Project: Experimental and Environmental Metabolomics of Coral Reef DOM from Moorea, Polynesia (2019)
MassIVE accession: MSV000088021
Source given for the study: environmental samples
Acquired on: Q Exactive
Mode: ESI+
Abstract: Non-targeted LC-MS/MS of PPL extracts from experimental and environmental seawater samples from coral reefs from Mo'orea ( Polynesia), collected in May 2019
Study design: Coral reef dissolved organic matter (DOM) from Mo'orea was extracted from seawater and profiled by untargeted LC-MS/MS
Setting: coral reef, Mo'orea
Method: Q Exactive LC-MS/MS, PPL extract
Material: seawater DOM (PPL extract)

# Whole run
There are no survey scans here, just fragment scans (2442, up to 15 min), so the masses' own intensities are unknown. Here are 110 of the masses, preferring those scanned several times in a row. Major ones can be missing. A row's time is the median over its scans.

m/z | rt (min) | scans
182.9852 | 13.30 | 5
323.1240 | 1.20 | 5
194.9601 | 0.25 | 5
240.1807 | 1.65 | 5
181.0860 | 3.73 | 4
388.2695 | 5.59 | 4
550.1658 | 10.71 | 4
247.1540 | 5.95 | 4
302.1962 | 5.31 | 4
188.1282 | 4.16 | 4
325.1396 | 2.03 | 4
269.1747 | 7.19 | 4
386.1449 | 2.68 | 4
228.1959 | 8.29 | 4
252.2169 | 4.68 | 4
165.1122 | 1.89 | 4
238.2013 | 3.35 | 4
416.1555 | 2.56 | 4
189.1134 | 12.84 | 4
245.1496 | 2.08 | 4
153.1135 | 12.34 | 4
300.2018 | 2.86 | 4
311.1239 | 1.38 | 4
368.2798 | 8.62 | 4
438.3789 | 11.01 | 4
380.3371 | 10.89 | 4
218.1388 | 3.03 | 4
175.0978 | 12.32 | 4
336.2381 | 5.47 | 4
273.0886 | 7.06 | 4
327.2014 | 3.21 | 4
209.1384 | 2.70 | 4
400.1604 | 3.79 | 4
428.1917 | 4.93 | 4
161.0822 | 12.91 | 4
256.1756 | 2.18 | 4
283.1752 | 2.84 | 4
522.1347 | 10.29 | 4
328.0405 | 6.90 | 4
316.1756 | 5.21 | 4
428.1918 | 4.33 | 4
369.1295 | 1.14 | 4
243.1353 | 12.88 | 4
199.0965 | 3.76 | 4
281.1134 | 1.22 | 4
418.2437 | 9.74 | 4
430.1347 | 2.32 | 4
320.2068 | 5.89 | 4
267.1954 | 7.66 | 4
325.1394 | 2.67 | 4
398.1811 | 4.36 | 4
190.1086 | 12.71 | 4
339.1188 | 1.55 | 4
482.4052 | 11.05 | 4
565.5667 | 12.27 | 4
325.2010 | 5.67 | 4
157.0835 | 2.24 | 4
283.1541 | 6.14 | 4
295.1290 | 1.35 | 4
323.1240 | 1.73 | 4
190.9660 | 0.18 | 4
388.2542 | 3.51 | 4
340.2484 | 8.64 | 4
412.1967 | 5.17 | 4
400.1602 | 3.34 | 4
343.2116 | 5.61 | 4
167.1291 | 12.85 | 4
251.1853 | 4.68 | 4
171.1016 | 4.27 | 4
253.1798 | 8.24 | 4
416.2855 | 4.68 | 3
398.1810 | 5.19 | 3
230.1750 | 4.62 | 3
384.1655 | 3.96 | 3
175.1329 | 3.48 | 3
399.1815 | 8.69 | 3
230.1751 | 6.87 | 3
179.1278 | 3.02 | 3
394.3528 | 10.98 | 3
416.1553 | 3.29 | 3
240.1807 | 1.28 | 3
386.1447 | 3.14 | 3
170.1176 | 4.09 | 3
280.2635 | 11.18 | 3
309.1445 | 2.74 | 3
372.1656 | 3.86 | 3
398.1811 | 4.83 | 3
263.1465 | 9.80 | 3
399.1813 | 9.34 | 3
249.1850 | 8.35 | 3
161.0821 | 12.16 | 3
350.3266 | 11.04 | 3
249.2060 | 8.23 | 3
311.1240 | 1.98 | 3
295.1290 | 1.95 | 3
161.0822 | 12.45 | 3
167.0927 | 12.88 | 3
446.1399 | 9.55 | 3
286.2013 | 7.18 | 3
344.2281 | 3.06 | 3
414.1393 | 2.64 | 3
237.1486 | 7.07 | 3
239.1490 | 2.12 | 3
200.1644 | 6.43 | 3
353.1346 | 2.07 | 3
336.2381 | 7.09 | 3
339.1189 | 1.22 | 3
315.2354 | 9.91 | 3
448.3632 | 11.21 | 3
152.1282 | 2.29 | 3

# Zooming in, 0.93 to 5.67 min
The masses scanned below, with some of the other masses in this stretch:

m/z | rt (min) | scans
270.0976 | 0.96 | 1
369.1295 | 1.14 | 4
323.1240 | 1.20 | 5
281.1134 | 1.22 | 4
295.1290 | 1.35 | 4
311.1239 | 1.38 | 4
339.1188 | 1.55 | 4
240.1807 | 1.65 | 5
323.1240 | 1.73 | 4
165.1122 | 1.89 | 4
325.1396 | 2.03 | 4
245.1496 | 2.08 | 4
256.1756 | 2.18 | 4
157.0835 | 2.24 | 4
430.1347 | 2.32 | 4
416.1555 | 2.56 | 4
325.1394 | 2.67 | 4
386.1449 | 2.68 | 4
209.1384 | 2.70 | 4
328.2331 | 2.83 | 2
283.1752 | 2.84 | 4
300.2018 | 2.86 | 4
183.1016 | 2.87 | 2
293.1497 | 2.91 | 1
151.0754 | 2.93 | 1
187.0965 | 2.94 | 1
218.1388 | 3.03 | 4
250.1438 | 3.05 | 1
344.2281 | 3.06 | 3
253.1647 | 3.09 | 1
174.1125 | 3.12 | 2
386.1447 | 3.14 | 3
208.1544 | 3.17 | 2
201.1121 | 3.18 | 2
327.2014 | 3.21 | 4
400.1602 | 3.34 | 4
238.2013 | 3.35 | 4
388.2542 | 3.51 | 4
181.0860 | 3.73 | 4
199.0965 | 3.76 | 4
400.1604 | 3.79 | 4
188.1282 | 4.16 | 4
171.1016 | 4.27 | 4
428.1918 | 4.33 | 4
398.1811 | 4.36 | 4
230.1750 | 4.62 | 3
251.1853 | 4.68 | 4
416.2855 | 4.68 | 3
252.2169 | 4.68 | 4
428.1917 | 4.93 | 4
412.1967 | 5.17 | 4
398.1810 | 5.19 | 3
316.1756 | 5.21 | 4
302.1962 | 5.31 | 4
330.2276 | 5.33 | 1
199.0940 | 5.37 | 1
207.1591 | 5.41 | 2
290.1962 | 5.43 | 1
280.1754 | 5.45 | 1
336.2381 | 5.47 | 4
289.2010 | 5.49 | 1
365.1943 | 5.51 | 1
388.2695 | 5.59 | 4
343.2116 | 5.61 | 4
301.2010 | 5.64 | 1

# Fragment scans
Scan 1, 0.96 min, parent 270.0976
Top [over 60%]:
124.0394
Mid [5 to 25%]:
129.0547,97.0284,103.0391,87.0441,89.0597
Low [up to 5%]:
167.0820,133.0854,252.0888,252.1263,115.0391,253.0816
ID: Precursor loses C6H10O4 to 124.0394. Assigned ions: 129.0547 C6H9O3+, 124.0394 C6H6NO2+. Ion formula probably C12H16NO6+.

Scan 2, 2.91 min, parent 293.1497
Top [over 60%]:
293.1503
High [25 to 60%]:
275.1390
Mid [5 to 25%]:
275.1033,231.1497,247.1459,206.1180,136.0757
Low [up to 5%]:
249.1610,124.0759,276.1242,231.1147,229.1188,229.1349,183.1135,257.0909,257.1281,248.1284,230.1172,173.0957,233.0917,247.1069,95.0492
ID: Assigned product ions: 275.1390 C15H19N2O3+, 231.1497 C14H19N2O+, 229.1188 C10H17N2O4+, 206.1180 C12H16NO2+, 136.0757 C8H10NO+, 124.0759 C7H10NO+. Composition C15H21N2O4+; not identified further.
Candidates for C15H20N2O4 [M+H]+, with the chance of each:
Epiderstatin, CC1CC(C)C(O)=NC1=CC(=O)CC1CC(=O)N=C(O)C1 (7%)
Bripiodionen, CC(C)C1OC(=C2C(=O)C(CC(N)=O)N=C2O)C=CC1C (3%)
none of these (90%)

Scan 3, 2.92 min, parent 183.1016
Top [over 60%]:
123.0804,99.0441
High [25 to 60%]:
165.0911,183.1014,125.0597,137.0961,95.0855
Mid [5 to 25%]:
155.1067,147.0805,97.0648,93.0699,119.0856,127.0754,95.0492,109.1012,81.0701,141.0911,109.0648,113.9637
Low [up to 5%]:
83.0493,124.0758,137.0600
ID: Fragment formulas: 165.0911 C10H13O2+, 137.0961 C9H13O+, 125.0597 C7H9O2+, 123.0804 C8H11O+, 99.0441 C5H7O2+, 95.0855 C7H11+. Composition C10H15O3+; not identified further.

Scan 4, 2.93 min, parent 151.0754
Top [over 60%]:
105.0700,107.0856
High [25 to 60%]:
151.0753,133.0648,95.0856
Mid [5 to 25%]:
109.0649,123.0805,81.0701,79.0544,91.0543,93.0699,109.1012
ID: Assigned ions: 133.0648 C9H9O+, 107.0856 C8H11+, 105.0700 C8H9+. Composition C9H11O2+; not identified further.

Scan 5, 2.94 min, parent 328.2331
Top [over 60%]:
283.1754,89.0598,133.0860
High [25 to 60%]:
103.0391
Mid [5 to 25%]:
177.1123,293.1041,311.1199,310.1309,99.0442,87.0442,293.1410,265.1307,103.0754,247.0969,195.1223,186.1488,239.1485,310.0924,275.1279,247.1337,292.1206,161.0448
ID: Fragment formulas: 283.1754 C12H27O7+, 177.1123 C8H17O4+, 133.0860 C6H13O3+, 103.0391 C4H7O3+, 99.0442 C5H7O2+, 89.0598 C4H9O2+. C14H34NO7+; most likely C14H30O7 as [M+NH4]+. No structure assigned. Likely class: Organooxygen compounds.

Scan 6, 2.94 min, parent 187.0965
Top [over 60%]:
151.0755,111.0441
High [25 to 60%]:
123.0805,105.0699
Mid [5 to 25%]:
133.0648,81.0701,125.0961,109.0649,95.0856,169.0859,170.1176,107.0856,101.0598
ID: Peaks explained: 151.0755 C9H11O2+, 123.0805 C8H11O+, 111.0441 C6H7O2+, 105.0699 C8H9+. Composition C9H15O4+; not identified further.

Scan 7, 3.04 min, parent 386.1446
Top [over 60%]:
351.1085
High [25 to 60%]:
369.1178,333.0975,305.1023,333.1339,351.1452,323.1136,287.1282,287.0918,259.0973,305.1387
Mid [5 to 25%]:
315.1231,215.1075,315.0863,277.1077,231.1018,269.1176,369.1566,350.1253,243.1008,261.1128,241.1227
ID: Fragments: 369.1178 C17H21O9+, 351.1085 C17H19O8+, 333.0975 C17H17O7+, 305.1023 C16H17O6+. C17H24NO9+; most likely C17H20O9 as [M+NH4]+. No structure assigned.

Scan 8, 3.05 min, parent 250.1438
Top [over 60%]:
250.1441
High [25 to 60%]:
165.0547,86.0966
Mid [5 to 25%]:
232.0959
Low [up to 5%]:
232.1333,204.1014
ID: Peaks explained: 232.1333 C14H18NO2+, 204.1014 C12H14NO2+, 165.0547 C9H9O3+, 86.0966 C5H12N+. Composition C14H20NO3+; not identified further.

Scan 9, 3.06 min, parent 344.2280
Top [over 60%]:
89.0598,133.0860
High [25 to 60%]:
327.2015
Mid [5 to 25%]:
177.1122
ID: Peaks explained: 327.2015 C14H31O8+, 177.1122 C8H17O4+, 133.0860 C6H13O3+, 89.0598 C4H9O2+. heptaethylene glycol, OCCOCCOCCOCCOCCOCCOCCO; C14H30O8, [M+NH4]+. No standard was run. Likely class: Organooxygen compounds.
Candidates for C14H30O8 [M+NH4]+, with the chance of each:
heptaethylene glycol, OCCOCCOCCOCCOCCOCCOCCO (96%)
none of these (4%)

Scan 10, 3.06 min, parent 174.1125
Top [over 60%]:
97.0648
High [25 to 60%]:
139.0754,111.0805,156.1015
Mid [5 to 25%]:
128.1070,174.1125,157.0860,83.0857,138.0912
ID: Fragment formulas: 156.1015 C8H14NO2+, 139.0754 C8H11O2+, 111.0805 C7H11O+, 97.0648 C6H9O+. Composition C8H16NO3+; not identified further.

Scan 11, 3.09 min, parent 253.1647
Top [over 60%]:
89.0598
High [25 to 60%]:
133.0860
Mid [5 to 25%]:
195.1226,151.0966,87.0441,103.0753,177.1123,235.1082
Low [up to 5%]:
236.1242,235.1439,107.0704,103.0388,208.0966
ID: C11H25O6+; most likely C11H24O6 as [M+H]+. No structure assigned. Likely class: Organooxygen compounds.

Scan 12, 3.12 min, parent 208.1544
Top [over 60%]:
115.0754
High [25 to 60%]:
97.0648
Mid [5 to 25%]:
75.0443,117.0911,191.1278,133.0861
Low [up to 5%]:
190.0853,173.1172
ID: C9H22NO4+; most likely C9H18O4 as [M+NH4]+. No structure assigned.

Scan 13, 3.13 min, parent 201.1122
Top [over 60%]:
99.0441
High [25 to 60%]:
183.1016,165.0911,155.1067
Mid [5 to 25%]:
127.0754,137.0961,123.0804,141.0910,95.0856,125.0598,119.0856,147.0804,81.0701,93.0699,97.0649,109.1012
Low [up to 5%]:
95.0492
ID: Assigned ions: 183.1016 C10H15O3+, 165.0911 C10H13O2+, 155.1067 C9H15O2+, 99.0441 C5H7O2+. Composition C10H17O4+; not identified further.

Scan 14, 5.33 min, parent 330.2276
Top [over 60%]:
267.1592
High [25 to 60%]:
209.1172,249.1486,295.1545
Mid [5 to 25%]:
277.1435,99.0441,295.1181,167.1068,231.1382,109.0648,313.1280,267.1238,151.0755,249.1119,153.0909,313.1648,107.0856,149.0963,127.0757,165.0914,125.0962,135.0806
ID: Assigned ions: 267.1592 C15H23O4+, 249.1486 C15H21O3+. [M+NH4]+ of C17H28O5; a weak lead is Arteether, CCOC1OC2OC3(C)CCC4C(C)CCC(C1C)C24OO3 or something close to it.
Candidates for C17H28O5 [M+NH4]+, with the chance of each:
Arteether, CCOC1OC2OC3(C)CCC4C(C)CCC(C1C)C24OO3 (20%)
none of these (80%)

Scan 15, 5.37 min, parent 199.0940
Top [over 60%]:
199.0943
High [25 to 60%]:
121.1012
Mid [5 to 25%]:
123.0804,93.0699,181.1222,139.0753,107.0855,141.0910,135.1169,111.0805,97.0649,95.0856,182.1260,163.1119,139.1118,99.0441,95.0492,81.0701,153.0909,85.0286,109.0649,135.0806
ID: Fragments: 141.0910 C8H13O2+, 139.0753 C8H11O2+, 123.0804 C8H11O+, 111.0805 C7H11O+, 107.0855 C8H11+, 93.0699 C7H9+. Ion formula probably C8H16NaO4+.

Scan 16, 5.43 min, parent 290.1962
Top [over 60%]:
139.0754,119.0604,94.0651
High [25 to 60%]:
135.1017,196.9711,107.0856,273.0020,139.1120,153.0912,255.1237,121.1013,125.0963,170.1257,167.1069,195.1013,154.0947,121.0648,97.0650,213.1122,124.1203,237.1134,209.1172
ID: Composition C14H28NO5+; not identified further. This scan alone may not settle the call.

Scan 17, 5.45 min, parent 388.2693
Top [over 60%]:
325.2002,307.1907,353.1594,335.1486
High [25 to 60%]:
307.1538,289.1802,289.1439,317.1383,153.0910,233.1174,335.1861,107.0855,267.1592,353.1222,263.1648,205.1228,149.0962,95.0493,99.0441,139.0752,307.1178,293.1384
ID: Low-mass fragments fit 153.0910 C9H13O2+, 149.0962 C10H13O+, 107.0855 C8H11+, 99.0441 C5H7O2+, 95.0493 C6H7O+. Formula: undetermined. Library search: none.

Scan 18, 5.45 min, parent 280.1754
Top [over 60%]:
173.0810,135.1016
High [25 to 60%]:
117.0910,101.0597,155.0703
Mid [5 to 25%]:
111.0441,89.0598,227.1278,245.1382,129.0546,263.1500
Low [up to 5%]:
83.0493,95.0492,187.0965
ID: Assigned product ions: 135.1016 C6H15O3+, 117.0910 C6H13O2+, 111.0441 C6H7O2+, 101.0597 C5H9O2+. C12H26NO6+; most likely C12H22O6 as [M+NH4]+. No structure assigned.

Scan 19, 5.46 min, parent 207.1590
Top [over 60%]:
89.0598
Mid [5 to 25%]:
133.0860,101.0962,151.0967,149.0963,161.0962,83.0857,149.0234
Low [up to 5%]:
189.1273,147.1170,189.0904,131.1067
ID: Fragments: 151.0967 C6H15O4+, 133.0860 C6H13O3+, 131.1067 C7H15O2+, 101.0962 C6H13O+, 89.0598 C4H9O2+, 83.0857 C6H11+. [M+H]+ of C10H22O4; probably Triethylene glycol monobutyl ether, CCCCOCCOCCOCCO or a near isomer. Likely class: Organooxygen compounds.
Candidates for C10H22O4 [M+H]+, with the chance of each:
Triethylene glycol monobutyl ether, CCCCOCCOCCOCCO (18%)
none of these (82%)

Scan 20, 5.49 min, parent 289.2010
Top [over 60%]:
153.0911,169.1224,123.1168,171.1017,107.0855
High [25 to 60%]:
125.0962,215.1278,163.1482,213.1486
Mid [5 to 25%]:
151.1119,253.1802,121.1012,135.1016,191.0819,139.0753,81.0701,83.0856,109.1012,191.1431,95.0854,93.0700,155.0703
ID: Precursor loses 2 H2O to 253.1802. Fragment formulas: 169.1224 C10H17O2+, 153.0911 C9H13O2+. C15H29O5+; most likely C15H28O5 as [M+H]+. No structure assigned.

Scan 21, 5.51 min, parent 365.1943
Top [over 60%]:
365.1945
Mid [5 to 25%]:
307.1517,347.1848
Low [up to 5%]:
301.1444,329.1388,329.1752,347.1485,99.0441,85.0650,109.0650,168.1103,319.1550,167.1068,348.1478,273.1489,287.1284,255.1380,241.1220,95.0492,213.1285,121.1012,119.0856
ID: Precursor loses H2O to 347.1848. C18H30NaO6+; most likely C18H30O6 as [M+Na]+. No structure assigned. This scan alone may not settle the call.

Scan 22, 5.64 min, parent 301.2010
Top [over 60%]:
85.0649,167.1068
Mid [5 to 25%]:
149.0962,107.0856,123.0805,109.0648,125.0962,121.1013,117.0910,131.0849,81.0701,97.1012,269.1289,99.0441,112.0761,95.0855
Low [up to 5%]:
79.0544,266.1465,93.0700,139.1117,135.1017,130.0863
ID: Formula candidates: C16H29O5+, score 0.68. The first would be C16H28O5 as [M+H]+. Assuming C16H29O5+: fragments: 167.1068 C10H15O2+, 85.0649 C5H9O+. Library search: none.

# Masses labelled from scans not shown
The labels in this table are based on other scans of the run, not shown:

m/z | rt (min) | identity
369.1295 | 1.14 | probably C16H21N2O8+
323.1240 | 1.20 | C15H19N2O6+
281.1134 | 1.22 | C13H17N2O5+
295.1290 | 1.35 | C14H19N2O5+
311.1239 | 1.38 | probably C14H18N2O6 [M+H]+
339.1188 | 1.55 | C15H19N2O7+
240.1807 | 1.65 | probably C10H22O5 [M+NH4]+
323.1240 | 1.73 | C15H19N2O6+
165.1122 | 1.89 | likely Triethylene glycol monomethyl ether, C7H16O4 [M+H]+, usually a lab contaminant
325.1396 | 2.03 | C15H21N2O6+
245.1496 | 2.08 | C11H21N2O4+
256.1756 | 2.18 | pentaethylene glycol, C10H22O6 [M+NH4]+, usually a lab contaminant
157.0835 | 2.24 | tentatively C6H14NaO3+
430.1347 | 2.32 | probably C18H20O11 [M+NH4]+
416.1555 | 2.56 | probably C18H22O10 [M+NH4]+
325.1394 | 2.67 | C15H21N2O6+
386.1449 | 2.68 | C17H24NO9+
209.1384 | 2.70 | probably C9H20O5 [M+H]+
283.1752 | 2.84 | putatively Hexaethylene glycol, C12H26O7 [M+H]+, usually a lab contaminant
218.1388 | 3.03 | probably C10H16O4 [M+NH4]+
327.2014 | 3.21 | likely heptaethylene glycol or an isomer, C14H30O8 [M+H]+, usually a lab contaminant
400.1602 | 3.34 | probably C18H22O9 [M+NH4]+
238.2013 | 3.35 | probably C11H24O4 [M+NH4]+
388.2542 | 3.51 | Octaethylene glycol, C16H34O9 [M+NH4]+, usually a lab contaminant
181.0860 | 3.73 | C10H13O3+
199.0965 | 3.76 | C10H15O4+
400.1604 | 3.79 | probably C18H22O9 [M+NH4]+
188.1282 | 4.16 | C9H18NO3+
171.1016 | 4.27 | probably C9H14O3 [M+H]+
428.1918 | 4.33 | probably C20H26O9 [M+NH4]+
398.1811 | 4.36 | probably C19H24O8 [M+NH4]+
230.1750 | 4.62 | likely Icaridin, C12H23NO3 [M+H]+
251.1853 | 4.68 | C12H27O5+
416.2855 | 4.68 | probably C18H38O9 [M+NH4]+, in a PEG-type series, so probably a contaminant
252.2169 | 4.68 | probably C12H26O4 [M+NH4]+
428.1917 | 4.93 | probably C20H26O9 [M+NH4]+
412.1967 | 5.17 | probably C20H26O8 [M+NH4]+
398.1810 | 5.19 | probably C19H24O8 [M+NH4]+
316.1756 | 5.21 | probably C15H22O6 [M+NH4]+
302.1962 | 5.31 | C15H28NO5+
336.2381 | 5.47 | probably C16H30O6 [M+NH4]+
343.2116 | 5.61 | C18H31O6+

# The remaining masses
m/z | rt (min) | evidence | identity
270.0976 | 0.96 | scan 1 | tentatively C12H16NO6+
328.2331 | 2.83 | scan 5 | probably C14H30O7 [M+NH4]+
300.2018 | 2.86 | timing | probably [M+NH4]+ of the molecule that gives 283.1752 (putatively Hexaethylene glycol), usually a lab contaminant
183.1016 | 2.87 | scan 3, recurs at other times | C10H15O3+ (perhaps background, or a peak's tail)
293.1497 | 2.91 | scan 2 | C15H21N2O4+
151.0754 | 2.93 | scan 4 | C9H11O2+
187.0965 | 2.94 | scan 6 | C9H15O4+
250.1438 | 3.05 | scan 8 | C14H20NO3+
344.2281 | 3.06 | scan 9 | heptaethylene glycol, C14H30O8 [M+NH4]+, usually a lab contaminant
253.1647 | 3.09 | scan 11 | probably C11H24O6 [M+H]+
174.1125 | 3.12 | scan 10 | C8H16NO3+
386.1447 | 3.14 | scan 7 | probably C17H20O9 [M+NH4]+
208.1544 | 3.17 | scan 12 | probably C9H18O4 [M+NH4]+
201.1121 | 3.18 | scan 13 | C10H17O4+
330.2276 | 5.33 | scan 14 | tentatively Arteether or an isomer, C17H28O5 [M+NH4]+
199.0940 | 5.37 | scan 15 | tentatively C8H16NaO4+
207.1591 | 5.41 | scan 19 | likely Triethylene glycol monobutyl ether or an isomer, C10H22O4 [M+H]+, usually a lab contaminant
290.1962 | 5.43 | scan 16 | probably C14H28NO5+
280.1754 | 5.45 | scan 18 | probably C12H22O6 [M+NH4]+
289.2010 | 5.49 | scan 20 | probably C15H28O5 [M+H]+
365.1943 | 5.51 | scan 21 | probably C18H30O6 [M+Na]+
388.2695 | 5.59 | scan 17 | unassigned
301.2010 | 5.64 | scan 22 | unassigned

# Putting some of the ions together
- At 2.84 min, 2 masses probably come from one molecule, putatively Hexaethylene glycol (C12H26O7), usually a lab contaminant: 283.1752 [M+H]+ and 300.2018 [M+NH4]+.